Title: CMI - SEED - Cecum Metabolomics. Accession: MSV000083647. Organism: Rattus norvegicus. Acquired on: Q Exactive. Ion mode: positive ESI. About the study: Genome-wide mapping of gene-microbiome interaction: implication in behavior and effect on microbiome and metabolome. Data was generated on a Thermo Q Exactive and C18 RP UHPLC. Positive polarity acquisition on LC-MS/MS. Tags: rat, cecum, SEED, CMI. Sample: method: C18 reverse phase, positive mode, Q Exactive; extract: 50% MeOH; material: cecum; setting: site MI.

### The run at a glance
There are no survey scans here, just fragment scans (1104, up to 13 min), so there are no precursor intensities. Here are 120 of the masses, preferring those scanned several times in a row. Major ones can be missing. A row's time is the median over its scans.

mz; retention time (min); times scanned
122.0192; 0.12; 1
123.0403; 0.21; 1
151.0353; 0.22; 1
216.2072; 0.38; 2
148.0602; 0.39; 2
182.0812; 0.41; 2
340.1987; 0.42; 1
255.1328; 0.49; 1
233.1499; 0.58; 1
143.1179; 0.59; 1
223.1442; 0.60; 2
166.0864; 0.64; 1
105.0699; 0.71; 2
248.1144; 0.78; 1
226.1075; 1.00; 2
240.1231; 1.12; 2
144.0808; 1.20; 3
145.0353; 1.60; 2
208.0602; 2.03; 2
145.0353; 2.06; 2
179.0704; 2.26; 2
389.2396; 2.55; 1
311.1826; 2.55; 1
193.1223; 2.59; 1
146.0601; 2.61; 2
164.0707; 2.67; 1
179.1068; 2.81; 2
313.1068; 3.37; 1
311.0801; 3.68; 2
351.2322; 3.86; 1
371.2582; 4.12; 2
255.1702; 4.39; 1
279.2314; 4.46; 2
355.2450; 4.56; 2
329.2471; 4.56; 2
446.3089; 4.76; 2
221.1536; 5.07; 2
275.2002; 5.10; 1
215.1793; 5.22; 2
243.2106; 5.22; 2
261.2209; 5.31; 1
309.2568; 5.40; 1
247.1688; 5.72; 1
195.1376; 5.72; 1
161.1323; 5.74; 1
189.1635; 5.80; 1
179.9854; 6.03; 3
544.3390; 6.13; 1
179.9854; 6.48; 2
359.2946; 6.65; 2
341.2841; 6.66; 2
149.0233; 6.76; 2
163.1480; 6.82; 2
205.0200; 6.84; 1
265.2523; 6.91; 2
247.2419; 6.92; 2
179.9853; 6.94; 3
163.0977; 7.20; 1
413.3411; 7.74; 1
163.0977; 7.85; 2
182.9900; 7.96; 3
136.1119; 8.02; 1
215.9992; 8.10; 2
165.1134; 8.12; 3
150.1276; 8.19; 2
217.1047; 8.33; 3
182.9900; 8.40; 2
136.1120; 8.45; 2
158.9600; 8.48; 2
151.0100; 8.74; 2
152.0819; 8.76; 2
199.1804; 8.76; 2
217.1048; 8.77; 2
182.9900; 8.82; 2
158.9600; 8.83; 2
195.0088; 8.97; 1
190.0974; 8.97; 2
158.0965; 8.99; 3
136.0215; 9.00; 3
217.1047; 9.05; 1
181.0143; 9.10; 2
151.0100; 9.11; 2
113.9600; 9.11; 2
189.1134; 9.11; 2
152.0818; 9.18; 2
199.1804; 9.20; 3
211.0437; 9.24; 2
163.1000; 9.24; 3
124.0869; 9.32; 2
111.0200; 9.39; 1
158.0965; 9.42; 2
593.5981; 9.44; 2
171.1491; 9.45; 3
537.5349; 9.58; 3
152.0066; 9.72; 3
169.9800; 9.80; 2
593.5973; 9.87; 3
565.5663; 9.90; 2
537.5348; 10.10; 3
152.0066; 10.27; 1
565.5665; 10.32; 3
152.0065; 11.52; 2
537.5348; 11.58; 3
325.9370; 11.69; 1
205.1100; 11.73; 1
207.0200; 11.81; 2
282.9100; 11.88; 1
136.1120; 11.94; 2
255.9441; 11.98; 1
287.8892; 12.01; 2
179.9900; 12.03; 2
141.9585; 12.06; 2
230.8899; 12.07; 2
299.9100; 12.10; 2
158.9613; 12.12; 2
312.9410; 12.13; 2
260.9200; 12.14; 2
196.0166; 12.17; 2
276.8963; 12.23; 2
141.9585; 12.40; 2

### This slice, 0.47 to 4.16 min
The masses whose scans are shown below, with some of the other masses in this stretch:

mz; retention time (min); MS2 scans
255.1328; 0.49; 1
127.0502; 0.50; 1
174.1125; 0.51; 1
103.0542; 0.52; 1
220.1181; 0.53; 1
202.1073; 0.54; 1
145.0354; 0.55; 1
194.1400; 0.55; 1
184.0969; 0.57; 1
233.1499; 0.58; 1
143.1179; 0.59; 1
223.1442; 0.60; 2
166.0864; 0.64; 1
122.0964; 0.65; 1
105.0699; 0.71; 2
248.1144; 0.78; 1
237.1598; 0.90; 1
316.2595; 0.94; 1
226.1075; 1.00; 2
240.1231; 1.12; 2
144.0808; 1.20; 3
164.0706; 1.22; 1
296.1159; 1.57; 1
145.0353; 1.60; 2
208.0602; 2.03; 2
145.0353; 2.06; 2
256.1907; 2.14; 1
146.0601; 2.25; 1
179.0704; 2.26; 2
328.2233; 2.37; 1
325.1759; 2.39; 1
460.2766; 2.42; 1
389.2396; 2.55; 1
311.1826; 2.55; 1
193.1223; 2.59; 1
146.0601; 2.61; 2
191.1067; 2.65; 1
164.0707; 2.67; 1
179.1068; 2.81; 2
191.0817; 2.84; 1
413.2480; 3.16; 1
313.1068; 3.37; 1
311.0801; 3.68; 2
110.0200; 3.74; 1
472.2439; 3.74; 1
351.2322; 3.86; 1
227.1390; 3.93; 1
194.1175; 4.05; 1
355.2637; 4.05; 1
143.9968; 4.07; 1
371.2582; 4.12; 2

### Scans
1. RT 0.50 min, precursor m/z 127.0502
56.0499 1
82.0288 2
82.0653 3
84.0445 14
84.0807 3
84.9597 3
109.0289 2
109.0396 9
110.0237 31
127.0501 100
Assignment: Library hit: Thymine; C5H6N2O2; [M+H]+; Cc1c[nH]c(=O)[nH]c1=O.
Annotated peaks:
- 127.0501 C5H7N2O2+ (precursor)
- 110.0237 C5H4NO2+ loss of NH3
- 109.0396 C5H5N2O+ loss of H2O
- 84.0445 C4H6NO+ loss of HNCO
- 82.0288 C4H4NO+ loss of CH3NO
- 56.0499 C3H6N+ loss of C2HNO2

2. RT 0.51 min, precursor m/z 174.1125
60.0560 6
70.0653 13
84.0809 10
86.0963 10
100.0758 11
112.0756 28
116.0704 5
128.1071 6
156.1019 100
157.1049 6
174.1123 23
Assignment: C8H16NO3+; most likely C8H15NO3 as [M+H]+. No structure assigned.
Annotated peaks:
- 174.1123 C8H16NO3+ (precursor)
- 156.1019 C8H14NO2+ loss of H2O
- 128.1071 C7H14NO+ loss of CH2O2
- 116.0704 C5H10NO2+ loss of C3H6O
- 112.0756 C6H10NO+ loss of C2H6O2
- 100.0758 C5H10NO+ loss of C3H6O2
- 86.0963 C5H12N+ loss of C3H4O3
- 84.0809 C5H10N+ loss of C3H6O3
- 70.0653 C4H8N+

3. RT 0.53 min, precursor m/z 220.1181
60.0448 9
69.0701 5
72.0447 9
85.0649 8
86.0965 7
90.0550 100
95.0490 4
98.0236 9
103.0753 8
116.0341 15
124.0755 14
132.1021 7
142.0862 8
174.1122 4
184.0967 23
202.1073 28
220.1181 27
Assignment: pantothenic acid, C9H17NO5, [M+H]+, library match (level 2). SMILES CC(C)(CO)C(O)C(=O)NCCC(=O)O Regioisomers cannot be ruled out by MS2. Class: Organic oxygen compounds / Organooxygen compounds.
Annotated peaks:
- 220.1181 C9H18NO5+ (precursor)
- 202.1073 C9H16NO4+ loss of H2O
- 184.0967 C9H14NO3+ loss of 2 H2O
- 174.1122 C8H16NO3+ loss of CH2O2
- 142.0862 C7H12NO2+ loss of C2H6O3
- 124.0755 C7H10NO+
- 116.0341 C4H6NO3+ (piece *C(=O)NCCC(=O)O)
- 103.0753 C5H11O2+ (piece *C(O)C(C)(C)CO)
- 98.0236 C4H4NO2+
- 95.0490 C6H7O+
- 90.0550 C3H8NO2+
- 86.0965 C5H12N+
- 85.0649 C5H9O+
- 72.0447 C3H6NO+
- 69.0701 C5H9+

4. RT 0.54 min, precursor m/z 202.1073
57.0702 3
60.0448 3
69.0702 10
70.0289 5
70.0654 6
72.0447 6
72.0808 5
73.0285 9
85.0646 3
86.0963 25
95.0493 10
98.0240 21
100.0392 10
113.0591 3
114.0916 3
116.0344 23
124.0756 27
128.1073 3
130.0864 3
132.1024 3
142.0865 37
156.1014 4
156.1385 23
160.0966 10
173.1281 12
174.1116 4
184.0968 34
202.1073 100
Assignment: Appears at about the same time as scan 3, and the two masses fit one molecule, C9H17NO5, as [M+H]+ there and [M+H-H2O]+ here. The ion is then C9H16NO4+.
Annotated peaks:
- 202.1073 C9H16NO4+ (precursor)
- 184.0968 C9H14NO3+ loss of H2O
- 174.1116 C8H16NO3+ loss of CO
- 160.0966 C7H14NO3+ loss of C2H2O
- 156.1014 C8H14NO2+ loss of CH2O2
- 142.0865 C7H12NO2+ loss of C2H4O2
- 132.1024 C6H14NO2+ loss of C3H2O2
- 130.0864 C6H12NO2+ loss of C3H4O2
- 128.1073 C7H14NO+ loss of C2H2O3
- 124.0756 C7H10NO+ loss of C2H6O3
- 116.0344 C4H6NO3+ loss of C5H10O
- 114.0916 C6H12NO+ loss of C3H4O3
- 113.0591 C6H9O2+ loss of C3H7NO2
- 100.0392 C4H6NO2+
- 98.0240 C4H4NO2+
- 95.0493 C6H7O+
- 86.0963 C5H12N+
- 85.0646 C5H9O+
- 73.0285 C3H5O2+
- 72.0808 C4H10N+
- 72.0447 C3H6NO+
- 70.0654 C4H8N+
- 70.0289 C3H4NO+
- 69.0702 C5H9+
- 60.0448 C2H6NO+
- 57.0702 C4H9+

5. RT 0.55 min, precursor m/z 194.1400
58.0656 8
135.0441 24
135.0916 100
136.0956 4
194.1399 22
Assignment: C9H16N5+; most likely C9H15N5 as [M+H]+. No structure assigned.
Annotated peaks:
- 194.1399 C9H16N5+ (precursor)
- 135.0916 C8H11N2+ loss of CH5N3
- 58.0656 C3H8N+

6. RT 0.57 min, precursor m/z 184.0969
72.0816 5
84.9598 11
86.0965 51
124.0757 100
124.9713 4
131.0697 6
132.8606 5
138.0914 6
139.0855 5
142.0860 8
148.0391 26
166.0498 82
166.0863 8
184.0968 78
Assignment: Appears at about the same time as scan 3, and the two masses fit one molecule, C9H17NO5, as [M+H]+ there and [M+H-2H2O]+ here. So this ion is probably C9H14NO3+.
Possible structures for C9H15NO4 [M+H-H2O]+ (probability):
- CC(=CC(=O)NCCC(=O)O)CCO (in silico) (0.12)
- other (0.88)
Annotated peaks:
- 184.0968 C9H14NO3+ (precursor)
- 166.0863 C9H12NO2+ loss of H2O
- 142.0860 C7H12NO2+ loss of C2H2O
- 138.0914 C8H12NO+ loss of CH2O2
- 131.0697 C6H11O3+ loss of C3H3N
- 124.0757 C7H10NO+ loss of C2H4O2
- 86.0965 C5H12N+ loss of C4H2O3
- 72.0816 C4H10N+

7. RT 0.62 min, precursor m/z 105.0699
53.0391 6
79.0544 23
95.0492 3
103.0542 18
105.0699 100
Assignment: Composition C8H9+; not identified further.
Annotated peaks:
- 105.0699 C8H9+ (precursor)
- 79.0544 C6H7+ loss of C2H2
- 53.0391 C4H5+ loss of C4H4

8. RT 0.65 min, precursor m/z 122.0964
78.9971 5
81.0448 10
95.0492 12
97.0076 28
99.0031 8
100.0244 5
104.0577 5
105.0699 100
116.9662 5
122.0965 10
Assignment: Composition C8H12N+; not identified further.
Annotated peaks:
- 122.0965 C8H12N+ (precursor)
- 105.0699 C8H9+ loss of NH3

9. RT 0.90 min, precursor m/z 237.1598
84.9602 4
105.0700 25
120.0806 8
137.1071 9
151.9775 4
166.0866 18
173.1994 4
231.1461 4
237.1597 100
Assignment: Composition C13H21N2O2+; not identified further.
Annotated peaks:
- 237.1597 C13H21N2O2+ (precursor)
- 166.0866 C9H12NO2+ loss of C4H9N
- 137.1071 C8H13N2+
- 120.0806 C8H10N+
- 105.0700 C8H9+

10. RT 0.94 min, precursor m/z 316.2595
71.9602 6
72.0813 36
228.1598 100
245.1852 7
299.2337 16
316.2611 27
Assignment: C16H34N3O3+; most likely C16H33N3O3 as [M+H]+. No structure assigned.
Possible structures for C16H33N3O3 [M+H]+ (probability):
- NCCCCNCCCNC(=O)CCCCCCCC(=O)O (in silico) (0.14)
- NCCCNCCCCNC(=O)CCCCCCCC(=O)O (in silico) (0.06)
- other (0.80)
Annotated peaks:
- 316.2611 C16H34N3O3+ (precursor)
- 299.2337 C16H31N2O3+ loss of NH3
- 245.1852 C12H25N2O3+ loss of C4H9N
- 228.1598 C12H22NO3+ loss of C4H12N2
- 72.0813 C4H10N+

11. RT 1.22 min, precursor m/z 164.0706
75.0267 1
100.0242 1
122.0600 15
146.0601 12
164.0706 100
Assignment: C9H10NO2+; most likely C9H9NO2 as [M+H]+. No structure assigned.
Possible structures for C9H9NO2 [M+H]+ (probability):
- 5-acetyl-2-ethenyl-1H-pyridin-4-one, C=Cc1cc(=O)c(C(C)=O)c[nH]1 (0.23)
- 1,3,4,4a-tetrahydroquinoline-2,5-dione, O=C1CCC2C(=O)C=CC=C2N1 (0.09)
- 7-Hydroxy-3,4-dihydrocarbostyril, O=C1CCc2ccc(O)cc2N1 (0.09)
- O=C1CCc2cc(O)ccc2N1 (0.08)
- o-nitrosopropiophenone, CCC(=O)c1ccccc1N=O (0.04)
- other (0.47)
Annotated peaks:
- 164.0706 C9H10NO2+ (precursor)
- 146.0601 C9H8NO+ loss of H2O
- 122.0600 C7H8NO+ loss of C2H2O

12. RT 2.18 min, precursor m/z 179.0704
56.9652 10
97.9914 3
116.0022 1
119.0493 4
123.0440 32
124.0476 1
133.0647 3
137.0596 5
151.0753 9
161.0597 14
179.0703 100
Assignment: C10H11O3+; most likely C10H10O3 as [M+H]+. No structure assigned.
Possible structures for C10H10O3 [M+H]+ (probability):
- 5,6-dihydroxy-2-methyl-2,3-dihydroinden-1-one, CC1Cc2cc(O)c(O)cc2C1=O (0.17)
- 3-(3,4-dihydroxyphenyl)-2-methylprop-2-enal, CC(C=O)=Cc1ccc(O)c(O)c1 (0.04)
- 6,7-dihydroxy-3,4-dihydro-2H-naphthalen-1-one, O=C1CCCc2cc(O)c(O)cc21 (0.03)
- other (0.76)
Annotated peaks:
- 179.0703 C10H11O3+ (precursor)
- 161.0597 C10H9O2+ loss of H2O
- 151.0753 C9H11O2+ loss of CO
- 137.0596 C8H9O2+ loss of C2H2O
- 133.0647 C9H9O+ loss of CH2O2
- 123.0440 C7H7O2+ loss of C3H4O
- 119.0493 C8H7O+ loss of C2H4O2

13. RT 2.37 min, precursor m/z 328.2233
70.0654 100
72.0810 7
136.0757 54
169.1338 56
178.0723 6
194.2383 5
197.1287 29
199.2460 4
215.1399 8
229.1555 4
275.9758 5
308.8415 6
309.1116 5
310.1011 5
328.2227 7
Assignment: C16H30N3O4+; most likely C16H29N3O4 as [M+H]+. No structure assigned.
Possible structures for C16H29N3O4 [M+H]+ (probability):
- Pro-Val-Ile, CCC(C)C(NC(=O)C(NC(=O)C1CCCN1)C(C)C)C(=O)O (0.08)
- Diprotin B, CC(C)CC(NC(=O)C1CCCN1C(=O)C(N)C(C)C)C(=O)O (0.05)
- other (0.87)
Annotated peaks:
- 328.2227 C16H30N3O4+ (precursor)
- 229.1555 C11H21N2O3+ loss of C5H9NO
- 215.1399 C10H19N2O3+
- 197.1287 C10H17N2O2+
- 169.1338 C9H17N2O+
- 136.0757 C8H10NO+
- 72.0810 C4H10N+
- 70.0654 C4H8N+

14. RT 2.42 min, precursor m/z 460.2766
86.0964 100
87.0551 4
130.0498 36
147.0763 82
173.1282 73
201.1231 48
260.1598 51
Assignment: C20H38N5O7+; most likely C20H37N5O7 as [M+H]+. No structure assigned.
Annotated peaks:
- 260.1598 C11H22N3O4+
- 201.1231 C9H17N2O3+
- 173.1282 C8H17N2O2+
- 147.0763 C5H11N2O3+
- 130.0498 C5H8NO3+
- 87.0551 C3H7N2O+
- 86.0964 C5H12N+

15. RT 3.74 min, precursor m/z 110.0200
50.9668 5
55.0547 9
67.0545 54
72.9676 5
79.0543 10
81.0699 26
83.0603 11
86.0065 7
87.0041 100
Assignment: Unknown.

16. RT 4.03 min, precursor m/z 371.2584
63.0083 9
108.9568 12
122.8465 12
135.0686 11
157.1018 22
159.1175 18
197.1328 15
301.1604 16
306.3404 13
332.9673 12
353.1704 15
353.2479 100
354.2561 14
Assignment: Tentative composition C24H35O3+.
Annotated peaks:
- 354.2561 C24H34O2+•
- 353.2479 C24H33O2+ loss of H2O
- 197.1328 C15H17+
- 159.1175 C12H15+
- 157.1018 C12H13+
- 63.0083 CH3O3+

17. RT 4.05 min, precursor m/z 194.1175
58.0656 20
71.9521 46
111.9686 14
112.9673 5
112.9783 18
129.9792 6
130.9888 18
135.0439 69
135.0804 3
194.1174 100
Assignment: C11H16NO2+; most likely C11H16NO2 as [M]+. No structure assigned.

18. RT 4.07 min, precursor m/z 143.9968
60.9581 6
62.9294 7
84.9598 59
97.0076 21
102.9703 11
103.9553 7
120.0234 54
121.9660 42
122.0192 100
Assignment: Likely inorganic or metal-containing ion. A better scan would help confirm this.

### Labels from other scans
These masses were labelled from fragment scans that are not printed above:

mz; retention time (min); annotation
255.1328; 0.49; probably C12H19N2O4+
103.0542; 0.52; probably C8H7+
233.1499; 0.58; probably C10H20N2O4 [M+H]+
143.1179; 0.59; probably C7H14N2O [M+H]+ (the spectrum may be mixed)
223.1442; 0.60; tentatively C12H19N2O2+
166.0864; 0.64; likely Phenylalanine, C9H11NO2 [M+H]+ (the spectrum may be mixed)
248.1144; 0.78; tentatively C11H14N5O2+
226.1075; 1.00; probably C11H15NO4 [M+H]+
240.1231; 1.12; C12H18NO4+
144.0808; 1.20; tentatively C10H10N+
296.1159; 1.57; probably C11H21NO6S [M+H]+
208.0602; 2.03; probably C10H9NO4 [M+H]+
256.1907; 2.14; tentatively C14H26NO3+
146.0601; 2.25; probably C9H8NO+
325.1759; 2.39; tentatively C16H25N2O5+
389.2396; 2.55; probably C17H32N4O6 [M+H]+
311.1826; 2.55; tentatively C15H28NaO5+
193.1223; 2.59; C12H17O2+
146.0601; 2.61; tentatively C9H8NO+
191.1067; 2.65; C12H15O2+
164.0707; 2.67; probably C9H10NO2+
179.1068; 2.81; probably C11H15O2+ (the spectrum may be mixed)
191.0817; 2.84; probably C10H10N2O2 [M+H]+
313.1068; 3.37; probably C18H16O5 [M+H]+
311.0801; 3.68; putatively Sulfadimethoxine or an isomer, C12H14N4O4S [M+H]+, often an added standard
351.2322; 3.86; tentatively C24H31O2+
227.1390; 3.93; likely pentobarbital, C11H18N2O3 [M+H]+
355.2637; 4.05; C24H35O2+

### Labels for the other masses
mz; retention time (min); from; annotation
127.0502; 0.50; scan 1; putatively Thymine, C5H6N2O2 [M+H]+
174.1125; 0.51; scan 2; probably C8H15NO3 [M+H]+
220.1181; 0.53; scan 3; putatively pantothenic acid, C9H17NO5 [M+H]+
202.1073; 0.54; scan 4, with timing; probably [M+H-H2O]+ of the molecule that gives 220.1181 (putatively pantothenic acid)
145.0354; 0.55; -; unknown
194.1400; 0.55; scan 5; probably C9H15N5 [M+H]+
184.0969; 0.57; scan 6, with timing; probably [M+H-2H2O]+ of the molecule that gives 220.1181 (putatively pantothenic acid)
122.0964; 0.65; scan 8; C8H12N+
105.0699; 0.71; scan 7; C8H9+
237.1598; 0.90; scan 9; C13H21N2O2+
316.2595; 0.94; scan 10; probably C16H33N3O3 [M+H]+
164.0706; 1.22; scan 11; probably C9H9NO2 [M+H]+
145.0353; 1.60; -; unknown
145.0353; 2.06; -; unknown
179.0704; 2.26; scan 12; probably C10H10O3 [M+H]+
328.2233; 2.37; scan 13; probably C16H29N3O4 [M+H]+
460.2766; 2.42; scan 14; probably C20H37N5O7 [M+H]+
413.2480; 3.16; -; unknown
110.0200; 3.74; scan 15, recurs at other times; unknown (perhaps background, or a peak's tail)
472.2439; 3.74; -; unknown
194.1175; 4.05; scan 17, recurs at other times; probably C11H16NO2 [M]+ (perhaps background, or a peak's tail)
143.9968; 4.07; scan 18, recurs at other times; probably an inorganic or metal-containing ion (perhaps background, or a peak's tail)
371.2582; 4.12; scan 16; tentatively C24H35O3+

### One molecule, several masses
- At 0.53 min, 3 masses probably come from one molecule, putatively pantothenic acid (C9H17NO5): 220.1181 [M+H]+, 202.1073 [M+H-H2O]+ and 184.0969 [M+H-2H2O]+.